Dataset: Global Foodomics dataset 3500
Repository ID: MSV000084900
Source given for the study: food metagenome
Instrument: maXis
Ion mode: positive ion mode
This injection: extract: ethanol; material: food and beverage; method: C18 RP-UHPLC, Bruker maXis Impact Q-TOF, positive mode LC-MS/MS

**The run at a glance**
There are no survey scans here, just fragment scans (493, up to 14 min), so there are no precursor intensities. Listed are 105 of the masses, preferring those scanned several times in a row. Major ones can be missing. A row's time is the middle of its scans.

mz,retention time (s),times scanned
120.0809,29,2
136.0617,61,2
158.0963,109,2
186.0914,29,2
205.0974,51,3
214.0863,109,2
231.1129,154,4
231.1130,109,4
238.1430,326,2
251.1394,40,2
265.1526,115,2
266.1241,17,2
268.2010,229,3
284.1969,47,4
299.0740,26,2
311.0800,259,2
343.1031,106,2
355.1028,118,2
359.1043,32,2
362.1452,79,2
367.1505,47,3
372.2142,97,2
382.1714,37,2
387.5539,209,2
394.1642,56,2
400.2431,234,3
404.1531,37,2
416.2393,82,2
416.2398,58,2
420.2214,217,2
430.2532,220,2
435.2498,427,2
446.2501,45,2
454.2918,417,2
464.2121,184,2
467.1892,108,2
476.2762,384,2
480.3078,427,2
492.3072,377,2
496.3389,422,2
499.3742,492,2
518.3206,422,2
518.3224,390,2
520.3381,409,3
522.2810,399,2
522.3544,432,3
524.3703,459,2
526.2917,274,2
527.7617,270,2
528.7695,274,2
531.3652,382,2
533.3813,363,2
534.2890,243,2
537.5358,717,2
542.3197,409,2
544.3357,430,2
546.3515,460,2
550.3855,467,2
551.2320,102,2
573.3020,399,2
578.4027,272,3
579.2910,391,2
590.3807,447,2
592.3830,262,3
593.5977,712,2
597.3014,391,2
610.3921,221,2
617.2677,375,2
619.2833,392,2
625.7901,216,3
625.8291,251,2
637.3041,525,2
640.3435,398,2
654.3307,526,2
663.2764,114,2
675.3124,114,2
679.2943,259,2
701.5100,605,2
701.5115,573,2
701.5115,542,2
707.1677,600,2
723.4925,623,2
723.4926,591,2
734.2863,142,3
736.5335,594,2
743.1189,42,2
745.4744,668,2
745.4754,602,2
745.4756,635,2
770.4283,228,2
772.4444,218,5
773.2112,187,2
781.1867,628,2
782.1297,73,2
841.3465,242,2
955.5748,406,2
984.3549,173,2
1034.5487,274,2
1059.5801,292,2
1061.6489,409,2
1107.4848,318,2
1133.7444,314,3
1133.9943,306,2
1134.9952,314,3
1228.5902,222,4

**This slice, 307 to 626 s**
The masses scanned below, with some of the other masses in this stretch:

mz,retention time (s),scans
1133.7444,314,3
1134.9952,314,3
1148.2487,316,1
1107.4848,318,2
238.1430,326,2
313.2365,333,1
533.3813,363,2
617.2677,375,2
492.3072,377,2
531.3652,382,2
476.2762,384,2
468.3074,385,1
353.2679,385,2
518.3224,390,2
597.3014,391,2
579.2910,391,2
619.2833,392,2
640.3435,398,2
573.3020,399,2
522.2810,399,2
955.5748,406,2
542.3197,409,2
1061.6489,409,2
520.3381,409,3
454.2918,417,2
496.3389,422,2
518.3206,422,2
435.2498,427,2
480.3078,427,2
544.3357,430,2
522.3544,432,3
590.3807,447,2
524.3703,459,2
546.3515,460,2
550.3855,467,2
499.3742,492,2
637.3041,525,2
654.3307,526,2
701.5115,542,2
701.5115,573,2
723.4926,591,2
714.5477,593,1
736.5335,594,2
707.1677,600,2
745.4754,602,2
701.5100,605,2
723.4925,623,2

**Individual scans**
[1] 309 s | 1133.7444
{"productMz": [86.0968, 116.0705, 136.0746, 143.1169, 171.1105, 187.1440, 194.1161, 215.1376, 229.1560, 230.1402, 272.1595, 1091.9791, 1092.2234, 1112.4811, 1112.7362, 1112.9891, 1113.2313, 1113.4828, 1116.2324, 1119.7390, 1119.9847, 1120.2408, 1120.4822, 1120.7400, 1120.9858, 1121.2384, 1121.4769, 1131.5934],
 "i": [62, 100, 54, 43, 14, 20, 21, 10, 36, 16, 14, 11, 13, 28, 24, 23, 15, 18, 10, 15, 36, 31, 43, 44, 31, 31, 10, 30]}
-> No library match. No confident formula. Low-mass fragments fit 116.0705 C5H10NO2+, 86.0968 C5H12N+. Commonly read as 86.0968 (leucine or isoleucine immonium), though other structures fit.

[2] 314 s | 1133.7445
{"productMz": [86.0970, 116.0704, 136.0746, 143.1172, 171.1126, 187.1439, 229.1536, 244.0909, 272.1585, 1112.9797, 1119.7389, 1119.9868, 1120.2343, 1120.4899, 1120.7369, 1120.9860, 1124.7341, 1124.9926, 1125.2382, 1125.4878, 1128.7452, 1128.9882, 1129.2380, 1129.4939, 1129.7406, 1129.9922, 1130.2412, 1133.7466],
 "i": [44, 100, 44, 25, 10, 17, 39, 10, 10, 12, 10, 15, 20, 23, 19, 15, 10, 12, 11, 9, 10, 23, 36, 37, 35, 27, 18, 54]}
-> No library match. No confident formula. Low-mass fragments fit 116.0704 C5H10NO2+, 86.0970 C5H12N+. Commonly read as 86.0970 (leucine or isoleucine immonium), though other structures fit.

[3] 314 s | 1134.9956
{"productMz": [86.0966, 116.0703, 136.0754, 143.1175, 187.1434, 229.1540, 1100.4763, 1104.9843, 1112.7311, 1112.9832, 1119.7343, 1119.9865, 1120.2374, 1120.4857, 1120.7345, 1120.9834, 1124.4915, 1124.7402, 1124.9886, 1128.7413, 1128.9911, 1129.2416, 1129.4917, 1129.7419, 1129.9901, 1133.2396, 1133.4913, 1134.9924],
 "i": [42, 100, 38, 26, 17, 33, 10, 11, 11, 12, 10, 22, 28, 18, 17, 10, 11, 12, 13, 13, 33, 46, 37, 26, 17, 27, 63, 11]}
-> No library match. No confident formula. Mass differences fit CH2O to 1104.9843. Low-mass fragments fit 116.0703 C5H10NO2+, 86.0966 C5H12N+. Commonly read as 86.0966 (leucine or isoleucine immonium), though other structures fit.

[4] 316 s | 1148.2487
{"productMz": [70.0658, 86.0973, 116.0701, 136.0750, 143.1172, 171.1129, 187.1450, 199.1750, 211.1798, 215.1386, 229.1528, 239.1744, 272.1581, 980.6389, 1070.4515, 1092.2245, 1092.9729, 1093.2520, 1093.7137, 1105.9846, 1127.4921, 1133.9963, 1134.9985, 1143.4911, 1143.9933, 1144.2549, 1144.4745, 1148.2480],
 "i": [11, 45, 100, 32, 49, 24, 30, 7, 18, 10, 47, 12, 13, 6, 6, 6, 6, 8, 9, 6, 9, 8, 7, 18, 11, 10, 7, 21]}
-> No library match. No confident formula. Low-mass fragments fit 116.0701 C5H10NO2+, 86.0973 C5H12N+, 70.0658 C4H8N+. Commonly read as 86.0973 (leucine or isoleucine immonium), though other structures fit.

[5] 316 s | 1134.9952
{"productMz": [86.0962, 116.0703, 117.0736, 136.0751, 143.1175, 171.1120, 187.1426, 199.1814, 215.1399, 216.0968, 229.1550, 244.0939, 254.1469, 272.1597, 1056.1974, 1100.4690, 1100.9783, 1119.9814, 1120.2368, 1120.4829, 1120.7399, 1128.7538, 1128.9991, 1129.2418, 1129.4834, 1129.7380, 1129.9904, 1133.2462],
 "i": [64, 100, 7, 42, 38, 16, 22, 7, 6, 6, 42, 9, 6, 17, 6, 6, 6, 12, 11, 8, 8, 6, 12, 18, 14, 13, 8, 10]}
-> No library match. No confident formula. Low-mass fragments fit 116.0703 C5H10NO2+, 86.0962 C5H12N+. Commonly read as 86.0962 (leucine or isoleucine immonium), though other structures fit.

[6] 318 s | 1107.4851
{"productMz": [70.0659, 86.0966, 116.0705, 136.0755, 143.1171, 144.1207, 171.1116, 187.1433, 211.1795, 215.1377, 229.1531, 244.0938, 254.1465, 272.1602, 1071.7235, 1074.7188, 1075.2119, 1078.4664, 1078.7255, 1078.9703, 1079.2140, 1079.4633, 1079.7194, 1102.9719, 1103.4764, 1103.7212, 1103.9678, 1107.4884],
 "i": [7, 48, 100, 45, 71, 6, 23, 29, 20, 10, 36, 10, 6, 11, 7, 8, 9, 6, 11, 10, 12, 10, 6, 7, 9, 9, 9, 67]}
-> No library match. No confident formula. Low-mass fragments fit 116.0705 C5H10NO2+, 86.0966 C5H12N+, 70.0659 C4H8N+. Commonly read as 86.0966 (leucine or isoleucine immonium), though other structures fit.

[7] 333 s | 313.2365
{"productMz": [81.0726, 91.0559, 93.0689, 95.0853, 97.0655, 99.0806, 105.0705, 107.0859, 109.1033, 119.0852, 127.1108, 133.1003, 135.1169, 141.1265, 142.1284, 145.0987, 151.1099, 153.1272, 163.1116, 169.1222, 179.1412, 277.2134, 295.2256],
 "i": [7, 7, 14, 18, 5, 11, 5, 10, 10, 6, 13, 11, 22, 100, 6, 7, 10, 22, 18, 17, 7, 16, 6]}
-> The ion is C18H33O4+.

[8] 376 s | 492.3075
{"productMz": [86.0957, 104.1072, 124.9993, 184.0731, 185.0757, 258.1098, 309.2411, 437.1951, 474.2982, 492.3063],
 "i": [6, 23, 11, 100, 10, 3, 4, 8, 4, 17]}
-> Fragments are those of a lysophosphatidylcholine. Mass fits LPC 16:2, C24H46NO7P, as [M+H]+.

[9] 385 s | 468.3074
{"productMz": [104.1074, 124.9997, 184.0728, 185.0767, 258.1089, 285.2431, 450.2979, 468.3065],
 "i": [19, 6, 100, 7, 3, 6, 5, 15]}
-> Level 3: LPC 14:0 | C22H46NO7P | [M+H]+. The spectrum gives chain length, not branching or attachment site.

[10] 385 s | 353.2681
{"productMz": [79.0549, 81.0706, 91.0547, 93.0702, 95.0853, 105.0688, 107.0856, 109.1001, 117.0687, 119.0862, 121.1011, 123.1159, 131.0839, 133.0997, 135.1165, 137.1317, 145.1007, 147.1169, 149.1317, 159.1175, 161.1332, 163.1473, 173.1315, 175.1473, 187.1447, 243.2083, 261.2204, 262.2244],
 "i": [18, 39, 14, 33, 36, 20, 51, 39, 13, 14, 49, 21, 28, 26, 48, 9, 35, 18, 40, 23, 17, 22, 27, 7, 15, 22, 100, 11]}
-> The ion is C21H37O4+.

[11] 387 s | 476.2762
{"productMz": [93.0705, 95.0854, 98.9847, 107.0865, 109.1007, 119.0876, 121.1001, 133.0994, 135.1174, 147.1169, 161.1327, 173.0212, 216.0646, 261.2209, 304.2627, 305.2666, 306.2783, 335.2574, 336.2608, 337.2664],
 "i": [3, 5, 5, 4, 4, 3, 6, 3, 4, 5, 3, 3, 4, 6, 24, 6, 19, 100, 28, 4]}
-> Level 3: LPE 18:3 | C23H42NO7P | [M+H]+.

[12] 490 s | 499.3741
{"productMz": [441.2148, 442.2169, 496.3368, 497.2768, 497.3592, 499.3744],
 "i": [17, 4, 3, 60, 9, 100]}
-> Tentative composition C30H52NaO4+. This scan alone may not settle the call.

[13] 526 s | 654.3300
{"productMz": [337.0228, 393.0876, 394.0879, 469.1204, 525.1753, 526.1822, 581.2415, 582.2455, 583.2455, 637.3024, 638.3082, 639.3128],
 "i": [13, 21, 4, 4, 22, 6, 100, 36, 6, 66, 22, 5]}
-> Tentative composition C33H54NO8P2+. This spectrum alone may not be enough to confirm it.
Ranked candidates for C33H50O8P2 [M+NH4]+: CC(C)(C)c1ccc(OP2(=O)OCC3(CO2)COP(=O)(Oc2ccc(C(C)(C)C)cc2C(C)(C)C)OC3)c(C(C)(C)C)c1, p=34% | something else, p=66%

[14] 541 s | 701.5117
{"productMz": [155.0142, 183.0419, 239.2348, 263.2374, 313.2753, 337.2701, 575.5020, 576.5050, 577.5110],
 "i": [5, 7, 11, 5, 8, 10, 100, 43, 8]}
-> Tentatively 1-palmitoyl-2-linoleoyl-glycero-3-phosphoethanol, CCCCCC=CCC=CCCCCCCCC(=O)OC(COC(=O)CCCCCCCCCCCCCCC)COP(=O)(O)OCC or a related isomer (C39H73O8P, [M+H]+).

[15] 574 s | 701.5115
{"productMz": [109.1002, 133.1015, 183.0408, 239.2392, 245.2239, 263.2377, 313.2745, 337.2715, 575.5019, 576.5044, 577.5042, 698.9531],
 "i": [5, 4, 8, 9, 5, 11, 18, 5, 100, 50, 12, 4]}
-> Tentatively 1-palmitoyl-2-linoleoyl-glycero-3-phosphoethanol, CCCCCC=CCC=CCCCCCCCC(=O)OC(COC(=O)CCCCCCCCCCCCCCC)COP(=O)(O)OCC or a related isomer (C39H73O8P, [M+H]+).

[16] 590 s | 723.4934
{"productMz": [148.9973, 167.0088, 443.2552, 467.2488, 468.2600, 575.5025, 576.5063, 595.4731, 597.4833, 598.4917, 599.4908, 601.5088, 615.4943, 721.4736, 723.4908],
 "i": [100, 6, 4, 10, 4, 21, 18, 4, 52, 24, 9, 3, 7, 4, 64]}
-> Tentatively CCCCCC=CCC=CCCCCCCCC(=O)OCC(COP(=O)(O)OCC)OC(=O)CCCCCCCCCCCCCCC or a related isomer (C39H73O8P, [M+Na]+).

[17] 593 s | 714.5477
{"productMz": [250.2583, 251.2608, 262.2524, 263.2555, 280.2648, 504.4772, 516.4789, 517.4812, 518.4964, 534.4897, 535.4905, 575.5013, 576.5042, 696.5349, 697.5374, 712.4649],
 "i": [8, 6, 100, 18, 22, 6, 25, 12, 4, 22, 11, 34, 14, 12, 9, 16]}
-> Tentatively the lipid HexCer 34:2;O3 (C40H75NO9, [M+H]+).

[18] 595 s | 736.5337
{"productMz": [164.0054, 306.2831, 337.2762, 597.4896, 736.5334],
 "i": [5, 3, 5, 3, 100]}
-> Appears at about the same time as scan 17, and together they fit one molecule, C40H75NO9, as [M+H]+ there and [M+Na]+ here. The ion is then C40H75NNaO9+.

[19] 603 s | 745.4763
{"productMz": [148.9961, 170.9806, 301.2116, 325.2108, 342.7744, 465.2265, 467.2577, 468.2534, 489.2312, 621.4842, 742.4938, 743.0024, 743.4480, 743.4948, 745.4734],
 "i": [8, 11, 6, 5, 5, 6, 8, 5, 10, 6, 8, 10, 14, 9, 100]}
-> The ion is C41H71NaO8P+. This scan alone may not settle the call.

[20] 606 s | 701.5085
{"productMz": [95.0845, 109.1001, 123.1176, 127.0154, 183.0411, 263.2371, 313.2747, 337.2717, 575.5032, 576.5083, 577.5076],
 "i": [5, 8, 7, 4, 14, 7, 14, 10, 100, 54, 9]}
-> Tentatively 1-palmitoyl-2-linoleoyl-glycero-3-phosphoethanol, CCCCCC=CCC=CCCCCCCCC(=O)OC(COC(=O)CCCCCCCCCCCCCCC)COP(=O)(O)OCC or a related isomer (C39H73O8P, [M+H]+). Class: Glycerophospholipids.

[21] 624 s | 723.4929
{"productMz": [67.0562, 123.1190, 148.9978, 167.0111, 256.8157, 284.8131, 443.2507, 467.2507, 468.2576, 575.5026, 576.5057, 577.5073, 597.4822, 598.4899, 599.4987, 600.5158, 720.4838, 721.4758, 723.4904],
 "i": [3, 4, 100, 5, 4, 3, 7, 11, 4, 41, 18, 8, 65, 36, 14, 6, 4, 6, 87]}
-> Tentatively CCCCCC=CCC=CCCCCCCCC(=O)OCC(COP(=O)(O)OCC)OC(=O)CCCCCCCCCCCCCCC or a related isomer (C39H73O8P, [M+Na]+).

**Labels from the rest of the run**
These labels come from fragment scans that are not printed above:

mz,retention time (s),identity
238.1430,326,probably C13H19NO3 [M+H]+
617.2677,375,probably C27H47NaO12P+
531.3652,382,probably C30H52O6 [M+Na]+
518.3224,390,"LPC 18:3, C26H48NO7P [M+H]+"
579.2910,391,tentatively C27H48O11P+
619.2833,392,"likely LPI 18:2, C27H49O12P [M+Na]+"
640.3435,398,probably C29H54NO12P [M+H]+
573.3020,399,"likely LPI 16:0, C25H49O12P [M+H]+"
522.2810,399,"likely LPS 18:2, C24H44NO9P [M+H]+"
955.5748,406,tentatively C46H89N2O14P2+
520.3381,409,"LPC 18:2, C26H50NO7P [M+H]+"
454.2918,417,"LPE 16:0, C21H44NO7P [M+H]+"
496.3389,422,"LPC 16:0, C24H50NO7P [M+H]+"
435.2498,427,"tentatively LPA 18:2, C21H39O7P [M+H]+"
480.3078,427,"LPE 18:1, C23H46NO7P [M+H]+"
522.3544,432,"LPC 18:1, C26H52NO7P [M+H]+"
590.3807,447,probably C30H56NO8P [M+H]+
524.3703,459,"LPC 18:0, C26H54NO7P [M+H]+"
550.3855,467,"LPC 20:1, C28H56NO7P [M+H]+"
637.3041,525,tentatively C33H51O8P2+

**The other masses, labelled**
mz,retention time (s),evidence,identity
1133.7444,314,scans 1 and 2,unknown
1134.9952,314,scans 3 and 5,unknown
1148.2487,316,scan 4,unknown
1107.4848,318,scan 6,unknown
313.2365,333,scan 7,C18H33O4+
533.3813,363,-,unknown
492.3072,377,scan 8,"LPC 16:2, C24H46NO7P [M+H]+"
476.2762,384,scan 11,"LPE 18:3, C23H42NO7P [M+H]+"
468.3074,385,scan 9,"LPC 14:0, C22H46NO7P [M+H]+"
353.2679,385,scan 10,C21H37O4+
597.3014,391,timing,probably [M+H]+ of the molecule that gives 619.2833 (likely LPI 18:2)
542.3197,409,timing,probably [M+Na]+ of the molecule that gives 520.3381 (LPC 18:2)
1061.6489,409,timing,probably [2M+Na]+ of the molecule that gives 520.3381 (LPC 18:2)
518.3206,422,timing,probably [M+Na]+ of the molecule that gives 496.3389 (LPC 16:0)
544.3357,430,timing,probably [M+Na]+ of the molecule that gives 522.3544 (LPC 18:1)
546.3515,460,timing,probably [M+Na]+ of the molecule that gives 524.3703 (LPC 18:0)
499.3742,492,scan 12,tentatively C30H52NaO4+
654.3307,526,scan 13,tentatively C33H54NO8P2+
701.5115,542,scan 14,"tentatively 1-palmitoyl-2-linoleoyl-glycero-3-phosphoethanol or an isomer, C39H73O8P [M+H]+"
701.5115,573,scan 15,"tentatively 1-palmitoyl-2-linoleoyl-glycero-3-phosphoethanol or an isomer, C39H73O8P [M+H]+"
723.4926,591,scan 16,"tentatively CCCCCC=CCC=CCCCCCCCC(=O)OCC(COP(=O)(O)OCC)OC(=O)CCCCCCCCCCCCCCC or an isomer, C39H73O8P [M+Na]+"
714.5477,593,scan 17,"tentatively HexCer 34:2;O3, C40H75NO9 [M+H]+"
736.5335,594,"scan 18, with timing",probably [M+Na]+ of the molecule that gives 714.5477 (tentatively HexCer 34:2;O3)
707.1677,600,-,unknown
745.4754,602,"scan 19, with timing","probably C41H71NaO8P+, though it may just be [M+2Na-H]+ of the molecule that gives 701.5100 (C39H73O8P)"
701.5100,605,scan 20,"tentatively 1-palmitoyl-2-linoleoyl-glycero-3-phosphoethanol or an isomer, C39H73O8P [M+H]+"
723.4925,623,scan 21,"tentatively CCCCCC=CCC=CCCCCCCCC(=O)OCC(COP(=O)(O)OCC)OC(=O)CCCCCCCCCCCCCCC or an isomer, C39H73O8P [M+Na]+"

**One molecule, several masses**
- At 392 s, 2 masses probably come from one molecule, likely LPI 18:2 (C27H49O12P): 619.2833 [M+Na]+ and 597.3014 [M+H]+.
- At 409 s, 3 masses probably come from one molecule, LPC 18:2 (C26H50NO7P): 520.3381 [M+H]+, 542.3197 [M+Na]+ and 1061.6489 [2M+Na]+.
- At 422 s, 2 masses probably come from one molecule, LPC 16:0 (C24H50NO7P): 496.3389 [M+H]+ and 518.3206 [M+Na]+.
- At 432 s, 2 masses probably come from one molecule, LPC 18:1 (C26H52NO7P): 522.3544 [M+H]+ and 544.3357 [M+Na]+.
- At 459 s, 2 masses probably come from one molecule, LPC 18:0 (C26H54NO7P): 524.3703 [M+H]+ and 546.3515 [M+Na]+.
- At 593 s, 2 masses probably come from one molecule, tentatively HexCer 34:2;O3 (C40H75NO9): 714.5477 [M+H]+ and 736.5335 [M+Na]+.